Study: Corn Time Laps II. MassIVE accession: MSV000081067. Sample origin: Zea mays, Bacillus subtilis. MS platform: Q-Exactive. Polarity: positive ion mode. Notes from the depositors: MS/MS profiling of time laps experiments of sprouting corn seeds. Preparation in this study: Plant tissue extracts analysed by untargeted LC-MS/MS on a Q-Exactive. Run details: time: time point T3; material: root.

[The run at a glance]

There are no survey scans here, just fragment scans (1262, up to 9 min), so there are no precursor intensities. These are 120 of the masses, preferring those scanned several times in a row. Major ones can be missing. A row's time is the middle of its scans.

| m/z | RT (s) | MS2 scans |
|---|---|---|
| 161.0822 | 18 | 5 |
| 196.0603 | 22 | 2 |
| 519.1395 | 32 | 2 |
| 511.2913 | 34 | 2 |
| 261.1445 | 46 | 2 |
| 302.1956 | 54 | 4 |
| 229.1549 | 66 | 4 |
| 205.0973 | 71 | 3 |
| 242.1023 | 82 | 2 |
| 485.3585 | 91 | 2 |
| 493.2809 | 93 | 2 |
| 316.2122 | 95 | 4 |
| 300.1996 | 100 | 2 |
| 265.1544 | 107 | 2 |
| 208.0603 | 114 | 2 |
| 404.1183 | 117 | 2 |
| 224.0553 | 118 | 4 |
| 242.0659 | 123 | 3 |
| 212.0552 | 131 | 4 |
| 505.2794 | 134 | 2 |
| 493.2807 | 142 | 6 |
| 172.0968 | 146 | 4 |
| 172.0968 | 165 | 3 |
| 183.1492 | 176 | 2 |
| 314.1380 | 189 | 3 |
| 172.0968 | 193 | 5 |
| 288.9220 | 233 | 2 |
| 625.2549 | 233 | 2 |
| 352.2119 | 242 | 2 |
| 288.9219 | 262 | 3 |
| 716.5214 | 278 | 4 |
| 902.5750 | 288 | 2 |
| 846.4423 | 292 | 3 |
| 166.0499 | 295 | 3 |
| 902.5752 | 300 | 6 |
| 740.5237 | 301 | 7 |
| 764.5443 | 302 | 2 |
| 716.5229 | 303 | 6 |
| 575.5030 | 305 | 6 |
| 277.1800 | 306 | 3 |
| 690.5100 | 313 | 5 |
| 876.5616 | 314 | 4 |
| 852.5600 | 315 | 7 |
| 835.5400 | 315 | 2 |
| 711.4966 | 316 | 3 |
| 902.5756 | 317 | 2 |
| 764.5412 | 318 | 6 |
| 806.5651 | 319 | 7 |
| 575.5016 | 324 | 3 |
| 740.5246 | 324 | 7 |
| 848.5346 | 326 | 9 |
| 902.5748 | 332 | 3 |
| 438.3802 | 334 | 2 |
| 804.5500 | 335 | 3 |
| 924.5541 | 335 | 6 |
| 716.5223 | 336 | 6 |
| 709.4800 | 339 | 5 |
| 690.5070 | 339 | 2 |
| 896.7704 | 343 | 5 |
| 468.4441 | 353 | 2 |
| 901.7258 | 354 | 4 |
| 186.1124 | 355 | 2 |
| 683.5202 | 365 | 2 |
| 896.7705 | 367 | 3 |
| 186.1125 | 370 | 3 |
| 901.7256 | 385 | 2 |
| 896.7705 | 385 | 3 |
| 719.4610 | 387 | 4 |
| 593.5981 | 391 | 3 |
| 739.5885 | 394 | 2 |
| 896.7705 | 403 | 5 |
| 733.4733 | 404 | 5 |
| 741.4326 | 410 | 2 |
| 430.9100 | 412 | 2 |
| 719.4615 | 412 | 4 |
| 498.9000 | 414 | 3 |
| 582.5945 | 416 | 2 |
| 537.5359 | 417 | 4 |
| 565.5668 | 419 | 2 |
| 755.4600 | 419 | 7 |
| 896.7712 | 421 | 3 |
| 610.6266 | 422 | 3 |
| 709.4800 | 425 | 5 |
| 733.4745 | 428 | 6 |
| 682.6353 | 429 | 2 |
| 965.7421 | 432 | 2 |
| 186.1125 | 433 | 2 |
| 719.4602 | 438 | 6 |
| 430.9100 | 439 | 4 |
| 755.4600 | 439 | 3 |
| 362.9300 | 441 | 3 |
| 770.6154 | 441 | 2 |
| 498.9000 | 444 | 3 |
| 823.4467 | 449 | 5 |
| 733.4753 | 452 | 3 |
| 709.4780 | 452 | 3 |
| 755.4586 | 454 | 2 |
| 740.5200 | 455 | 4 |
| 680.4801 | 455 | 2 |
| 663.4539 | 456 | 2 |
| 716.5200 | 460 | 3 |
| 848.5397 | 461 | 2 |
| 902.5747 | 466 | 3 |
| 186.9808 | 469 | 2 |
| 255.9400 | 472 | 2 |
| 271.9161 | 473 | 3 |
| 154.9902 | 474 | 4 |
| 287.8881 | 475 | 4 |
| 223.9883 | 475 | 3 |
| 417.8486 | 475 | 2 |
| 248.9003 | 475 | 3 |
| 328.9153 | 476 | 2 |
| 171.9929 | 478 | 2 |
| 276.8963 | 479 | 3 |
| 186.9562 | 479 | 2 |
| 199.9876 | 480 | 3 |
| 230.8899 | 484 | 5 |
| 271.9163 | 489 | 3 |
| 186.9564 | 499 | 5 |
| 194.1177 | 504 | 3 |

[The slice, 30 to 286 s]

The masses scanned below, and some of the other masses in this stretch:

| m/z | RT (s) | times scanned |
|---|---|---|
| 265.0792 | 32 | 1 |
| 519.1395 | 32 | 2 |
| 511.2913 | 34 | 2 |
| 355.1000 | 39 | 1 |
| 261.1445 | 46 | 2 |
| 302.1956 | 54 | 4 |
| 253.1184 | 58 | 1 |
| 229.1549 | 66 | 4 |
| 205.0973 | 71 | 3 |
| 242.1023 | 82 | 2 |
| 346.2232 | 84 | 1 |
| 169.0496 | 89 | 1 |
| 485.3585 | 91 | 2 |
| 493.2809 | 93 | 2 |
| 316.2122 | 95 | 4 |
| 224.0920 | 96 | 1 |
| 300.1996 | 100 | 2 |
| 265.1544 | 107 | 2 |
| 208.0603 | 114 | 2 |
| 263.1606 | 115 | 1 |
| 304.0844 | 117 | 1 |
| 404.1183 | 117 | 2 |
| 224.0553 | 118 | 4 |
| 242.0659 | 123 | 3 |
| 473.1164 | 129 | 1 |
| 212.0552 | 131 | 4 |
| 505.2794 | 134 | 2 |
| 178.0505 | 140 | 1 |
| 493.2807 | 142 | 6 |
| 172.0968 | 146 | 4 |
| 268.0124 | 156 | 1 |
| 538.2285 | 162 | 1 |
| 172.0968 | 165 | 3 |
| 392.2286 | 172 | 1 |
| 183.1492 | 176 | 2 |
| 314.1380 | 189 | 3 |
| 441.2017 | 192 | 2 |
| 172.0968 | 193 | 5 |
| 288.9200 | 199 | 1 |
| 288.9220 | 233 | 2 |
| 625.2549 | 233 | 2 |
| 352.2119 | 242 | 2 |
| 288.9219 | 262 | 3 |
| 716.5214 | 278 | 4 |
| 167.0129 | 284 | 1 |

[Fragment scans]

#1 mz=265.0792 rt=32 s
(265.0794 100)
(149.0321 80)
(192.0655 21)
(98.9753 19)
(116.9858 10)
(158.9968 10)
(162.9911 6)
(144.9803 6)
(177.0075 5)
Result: [M+Na]+ of C10H14N2O5; a weak lead is Thymidine, Cc1cn(C2CC(O)C(CO)O2)c(=O)[nH]c1=O or something close to it.
Peak assignments:
- 149.0321 C5H6N2NaO2+
- 192.0655 C10H10NO3+
- 265.0794 C10H14N2NaO5+ (precursor)
Candidates for C10H14N2O5 [M+Na]+, with the chance of each:
- 0.26 Thymidine, Cc1cn(C2CC(O)C(CO)O2)c(=O)[nH]c1=O
- 0.08 Cc1cn(C2OCC(O)C2CO)c(=O)nc1O
- 0.03 5-Methyl-3-deoxyuridine, Cc1cn(C2OC(CO)CC2O)c(=O)[nH]c1=O
- 0.63 not listed

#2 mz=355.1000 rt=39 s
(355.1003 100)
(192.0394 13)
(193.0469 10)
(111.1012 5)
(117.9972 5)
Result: Best ion formula, uncertain: C14H20NaO9+. Class: Organooxygen compounds.
Peak assignments:
- 192.0394 C8H9NaO4+•
- 193.0469 C8H10NaO4+
- 355.1003 C14H20NaO9+ (precursor)
Candidates for C14H20O9 [M+Na]+, with the chance of each:
- 0.35 Koaburaside, COc1cc(OC2OC(CO)C(O)C(O)C2O)cc(OC)c1O
- 0.07 Leonuriside A, COc1cc(O)cc(OC)c1OC1OC(CO)C(O)C(O)C1O
- 0.07 COc1cc(OC2OC(CO)C(O)C(O)C2O)cc(O)c1OC
- 0.06 COc1ccc(O)c(OC2OC(CO)C(O)C(O)C2O)c1OC
- 0.45 not listed

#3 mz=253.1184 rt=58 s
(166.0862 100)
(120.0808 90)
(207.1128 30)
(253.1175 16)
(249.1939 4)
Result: [M+H]+ of C12H16N2O4; probably Ser-phe, NC(CO)C(=O)NC(Cc1ccccc1)C(=O)O or a near isomer.
Peak assignments:
- 120.0808 C8H10N+
- 166.0862 C9H12NO2+ (loss of C3H5NO2)
- 207.1128 C11H15N2O2+ (loss of CH2O2)
- 253.1175 C12H17N2O4+ (precursor)
Candidates for C12H16N2O4 [M+H]+, with the chance of each:
- 0.49 Ser-phe, NC(CO)C(=O)NC(Cc1ccccc1)C(=O)O
- 0.51 not listed

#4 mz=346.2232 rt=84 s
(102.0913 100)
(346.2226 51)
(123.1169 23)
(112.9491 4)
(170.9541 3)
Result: Likely formula C17H31NO6 ([M+H]+, ion C17H32NO6+). This scan alone may not settle the call.
Peak assignments:
- 102.0913 C5H12NO+
- 123.1169 C9H15+
- 346.2226 C17H32NO6+ (precursor)
Candidates for C17H31NO6 [M+H]+, with the chance of each:
- 0.14 CC1(C)CC(OC(=O)CCC(=O)OCCO)CC(C)(C)N1CCO (in silico)
- 0.05 CC1(C)CC(OCCOC(=O)CCC(=O)O)CC(C)(C)N1CCO (in silico)
- 0.81 not listed

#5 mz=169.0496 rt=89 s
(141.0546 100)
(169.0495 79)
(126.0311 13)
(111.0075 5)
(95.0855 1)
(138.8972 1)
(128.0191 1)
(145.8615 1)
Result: [M+H]+ of C8H8O4; best candidate, uncertain: 2,6-Dimethoxyquinone, COC1=CC(=O)C=C(OC)C1=O. Class: Organooxygen compounds.
Peak assignments:
- 111.0075 C5H3O3+ (loss of C3H6O)
- 126.0311 C6H6O3+•
- 141.0546 C7H9O3+ (loss of CO)
- 169.0495 C8H9O4+ (precursor)
Candidates for C8H8O4 [M+H]+, with the chance of each:
- 0.66 2,6-Dimethoxyquinone, COC1=CC(=O)C=C(OC)C1=O
- 0.08 2,5-Dimethoxy-1,4-benzoquinone, COC1=CC(=O)C(OC)=CC1=O
- 0.07 4,5-dimethoxycyclohexa-3,5-diene-1,2-dione, COC1=CC(=O)C(=O)C=C1OC
- 0.03 3,5-dimethoxycyclohexa-3,5-diene-1,2-dione, COC1=CC(=O)C(=O)C(OC)=C1
- 0.16 not listed

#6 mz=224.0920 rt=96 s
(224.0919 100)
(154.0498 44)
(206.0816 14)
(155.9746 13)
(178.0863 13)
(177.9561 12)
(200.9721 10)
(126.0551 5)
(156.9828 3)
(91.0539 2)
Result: Best ion formula, uncertain: C11H14NO4+. This scan alone may not settle the call.
Peak assignments:
- 91.0539 C7H7+
- 126.0551 C6H8NO2+ (loss of C5H6O2)
- 154.0498 C7H8NO3+ (loss of C4H6O)
- 178.0863 C10H12NO2+ (loss of CH2O2)
- 206.0816 C11H12NO3+ (loss of H2O)
- 224.0919 C11H14NO4+ (precursor)

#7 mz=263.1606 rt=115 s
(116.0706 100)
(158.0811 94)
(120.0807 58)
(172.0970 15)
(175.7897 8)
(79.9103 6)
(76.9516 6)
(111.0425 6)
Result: Best ion formula, uncertain: C11H23N2O5+. This scan alone may not settle the call.
Peak assignments:
- 116.0706 C5H10NO2+
- 120.0807 C8H10N+
- 158.0811 C7H12NO3+
- 172.0970 C8H14NO3+ (loss of C3H9NO2)

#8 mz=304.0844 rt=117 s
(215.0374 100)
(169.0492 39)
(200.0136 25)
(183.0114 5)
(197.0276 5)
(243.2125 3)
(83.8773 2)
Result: Formula candidates: C12H18NO6S+, score 0.59. If right, neutral C12H17NO6S, [M+H]+. Under C12H18NO6S+: fragments: 215.0374 C9H11O4S+, 197.0276 C9H9O3S+, 183.0114 C8H7O3S+, 169.0492 C8H9O4+.

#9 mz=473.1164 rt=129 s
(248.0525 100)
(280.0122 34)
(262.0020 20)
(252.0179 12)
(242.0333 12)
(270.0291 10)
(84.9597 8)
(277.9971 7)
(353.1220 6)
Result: Best ion formula, uncertain: C20H22N2NaO10+. This ion alone may not settle the call.
Peak assignments:
- 248.0525 C10H11NNaO5+

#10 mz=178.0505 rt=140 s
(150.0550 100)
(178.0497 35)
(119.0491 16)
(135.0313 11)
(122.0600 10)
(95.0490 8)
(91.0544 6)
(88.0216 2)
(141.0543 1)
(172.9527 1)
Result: Likely formula C9H7NO3 ([M+H]+, ion C9H8NO3+).
Peak assignments:
- 91.0544 C7H7+ (loss of C2HNO3)
- 95.0490 C6H7O+ (loss of C3HNO2)
- 119.0491 C8H7O+ (loss of CHNO2)
- 122.0600 C7H8NO+ (loss of C2O2)
- 135.0313 C7H5NO2+•
- 150.0550 C8H8NO2+ (loss of CO)
- 178.0497 C9H8NO3+ (precursor)
Candidates for C9H7NO3 [M+H]+, with the chance of each:
- 0.18 5-Methoxyisatin, COc1ccc2c(c1)C(=O)C(=O)N2
- 0.82 not listed

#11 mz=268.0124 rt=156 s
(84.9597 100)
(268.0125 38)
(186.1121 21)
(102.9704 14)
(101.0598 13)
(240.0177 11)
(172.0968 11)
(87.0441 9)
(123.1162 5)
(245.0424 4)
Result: Neutral losses: CO to 240.0177. Low-mass fragments fit 87.0441 C4H7O2+.

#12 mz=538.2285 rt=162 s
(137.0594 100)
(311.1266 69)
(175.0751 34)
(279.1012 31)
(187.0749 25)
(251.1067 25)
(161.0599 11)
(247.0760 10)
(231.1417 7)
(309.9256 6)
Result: [M+NH4]+ of C26H32O11; a weak lead is Dehydrodiconiferyl alcohol 4-O-beta-D-glucopyranoside, COc1cc(C2Oc3c(OC)cc(C=CCO)cc3C2CO)ccc1OC1OC(CO)C(O)C(O)C1O or something close to it. Class: 2-arylbenzofuran flavonoids.
Peak assignments:
- 137.0594 C8H9O2+
- 161.0599 C10H9O2+
- 175.0751 C11H11O2+
- 187.0749 C12H11O2+
- 247.0760 C17H11O2+
- 251.1067 C17H15O2+
- 279.1012 C18H15O3+
- 311.1266 C19H19O4+

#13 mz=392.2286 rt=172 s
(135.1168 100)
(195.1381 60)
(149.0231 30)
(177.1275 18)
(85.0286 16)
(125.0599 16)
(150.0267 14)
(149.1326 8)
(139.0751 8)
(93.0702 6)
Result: [M+NH4]+ of C18H30O8; probably CCC=CCC1C(CC(=O)O)CCC1OC1OC(CO)C(O)C(O)C1O or a near isomer. Class: Fatty Acyls.
Peak assignments:
- 85.0286 C4H5O2+
- 93.0702 C7H9+
- 125.0599 C7H9O2+
- 135.1168 C10H15+
- 139.0751 C8H11O2+
- 149.0231 C8H5O3+
- 149.1326 C11H17+
- 177.1275 C12H17O+
- 195.1381 C12H19O2+
Candidates for C18H30O8 [M+NH4]+, with the chance of each:
- 0.37 CCC=CCC1C(CC(=O)O)CCC1OC1OC(CO)C(O)C(O)C1O
- 0.06 CCC=CCC1CCC(OC2OC(CO)C(O)C(O)C2O)C1CC(=O)O
- 0.57 not listed

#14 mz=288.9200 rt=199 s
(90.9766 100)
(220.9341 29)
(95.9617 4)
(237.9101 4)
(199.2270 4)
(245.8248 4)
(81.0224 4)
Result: Reads as inorganic or metal-containing ion.

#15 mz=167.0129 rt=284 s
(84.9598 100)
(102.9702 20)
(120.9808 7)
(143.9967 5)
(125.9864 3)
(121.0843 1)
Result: Reads as inorganic or metal-containing ion.

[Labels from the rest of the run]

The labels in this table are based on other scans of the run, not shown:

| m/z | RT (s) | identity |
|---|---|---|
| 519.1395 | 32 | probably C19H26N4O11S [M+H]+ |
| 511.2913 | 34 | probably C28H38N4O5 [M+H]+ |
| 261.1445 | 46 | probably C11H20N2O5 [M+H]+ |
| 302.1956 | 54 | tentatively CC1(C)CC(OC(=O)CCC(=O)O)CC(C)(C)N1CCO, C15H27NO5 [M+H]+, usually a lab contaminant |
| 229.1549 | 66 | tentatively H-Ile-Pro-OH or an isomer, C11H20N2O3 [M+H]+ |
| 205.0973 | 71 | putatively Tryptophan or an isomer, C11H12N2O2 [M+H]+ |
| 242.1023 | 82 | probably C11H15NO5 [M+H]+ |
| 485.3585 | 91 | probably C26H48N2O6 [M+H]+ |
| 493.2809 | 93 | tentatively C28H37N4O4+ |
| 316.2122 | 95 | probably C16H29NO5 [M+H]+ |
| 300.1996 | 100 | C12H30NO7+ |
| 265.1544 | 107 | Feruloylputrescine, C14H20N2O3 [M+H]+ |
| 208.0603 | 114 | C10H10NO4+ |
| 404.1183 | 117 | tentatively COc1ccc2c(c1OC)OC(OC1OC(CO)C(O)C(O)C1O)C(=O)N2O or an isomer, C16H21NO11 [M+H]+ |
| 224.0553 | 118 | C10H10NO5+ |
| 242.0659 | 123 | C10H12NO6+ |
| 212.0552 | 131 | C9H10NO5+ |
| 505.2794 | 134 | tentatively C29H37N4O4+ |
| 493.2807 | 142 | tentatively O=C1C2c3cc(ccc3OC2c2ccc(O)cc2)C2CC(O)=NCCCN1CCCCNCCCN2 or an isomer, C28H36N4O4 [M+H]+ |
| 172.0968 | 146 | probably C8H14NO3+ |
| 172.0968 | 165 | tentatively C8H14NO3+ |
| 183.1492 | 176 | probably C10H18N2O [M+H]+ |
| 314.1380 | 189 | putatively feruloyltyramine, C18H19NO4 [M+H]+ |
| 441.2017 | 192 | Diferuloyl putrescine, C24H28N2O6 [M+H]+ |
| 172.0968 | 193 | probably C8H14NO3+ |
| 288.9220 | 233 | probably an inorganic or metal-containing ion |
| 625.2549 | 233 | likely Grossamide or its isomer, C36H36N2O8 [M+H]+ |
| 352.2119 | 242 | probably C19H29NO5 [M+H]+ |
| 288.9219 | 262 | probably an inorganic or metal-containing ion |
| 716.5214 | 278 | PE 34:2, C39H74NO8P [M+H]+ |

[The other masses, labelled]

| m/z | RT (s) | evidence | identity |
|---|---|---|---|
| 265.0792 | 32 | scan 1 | tentatively Thymidine or an isomer, C10H14N2O5 [M+Na]+ |
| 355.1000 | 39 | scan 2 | tentatively C14H20NaO9+ |
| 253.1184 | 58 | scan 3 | likely Ser-phe or an isomer, C12H16N2O4 [M+H]+ |
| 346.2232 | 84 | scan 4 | probably C17H31NO6 [M+H]+ |
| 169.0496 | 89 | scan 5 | tentatively 2,6-Dimethoxyquinone, C8H8O4 [M+H]+ |
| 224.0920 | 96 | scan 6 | tentatively C11H14NO4+ |
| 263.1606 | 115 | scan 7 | tentatively C11H23N2O5+ |
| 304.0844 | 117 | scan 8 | unassigned |
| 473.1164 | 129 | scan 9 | tentatively C20H22N2NaO10+ |
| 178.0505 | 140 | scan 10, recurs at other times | probably C9H7NO3 [M+H]+ (perhaps background, or a peak's tail) |
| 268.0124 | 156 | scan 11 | unassigned |
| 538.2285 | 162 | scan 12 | tentatively Dehydrodiconiferyl alcohol 4-O-beta-D-glucopyranoside or an isomer, C26H32O11 [M+NH4]+ |
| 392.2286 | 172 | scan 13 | likely CCC=CCC1C(CC(=O)O)CCC1OC1OC(CO)C(O)C(O)C1O or an isomer, C18H30O8 [M+NH4]+ |
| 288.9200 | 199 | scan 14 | probably an inorganic or metal-containing ion |
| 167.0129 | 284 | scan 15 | probably an inorganic or metal-containing ion |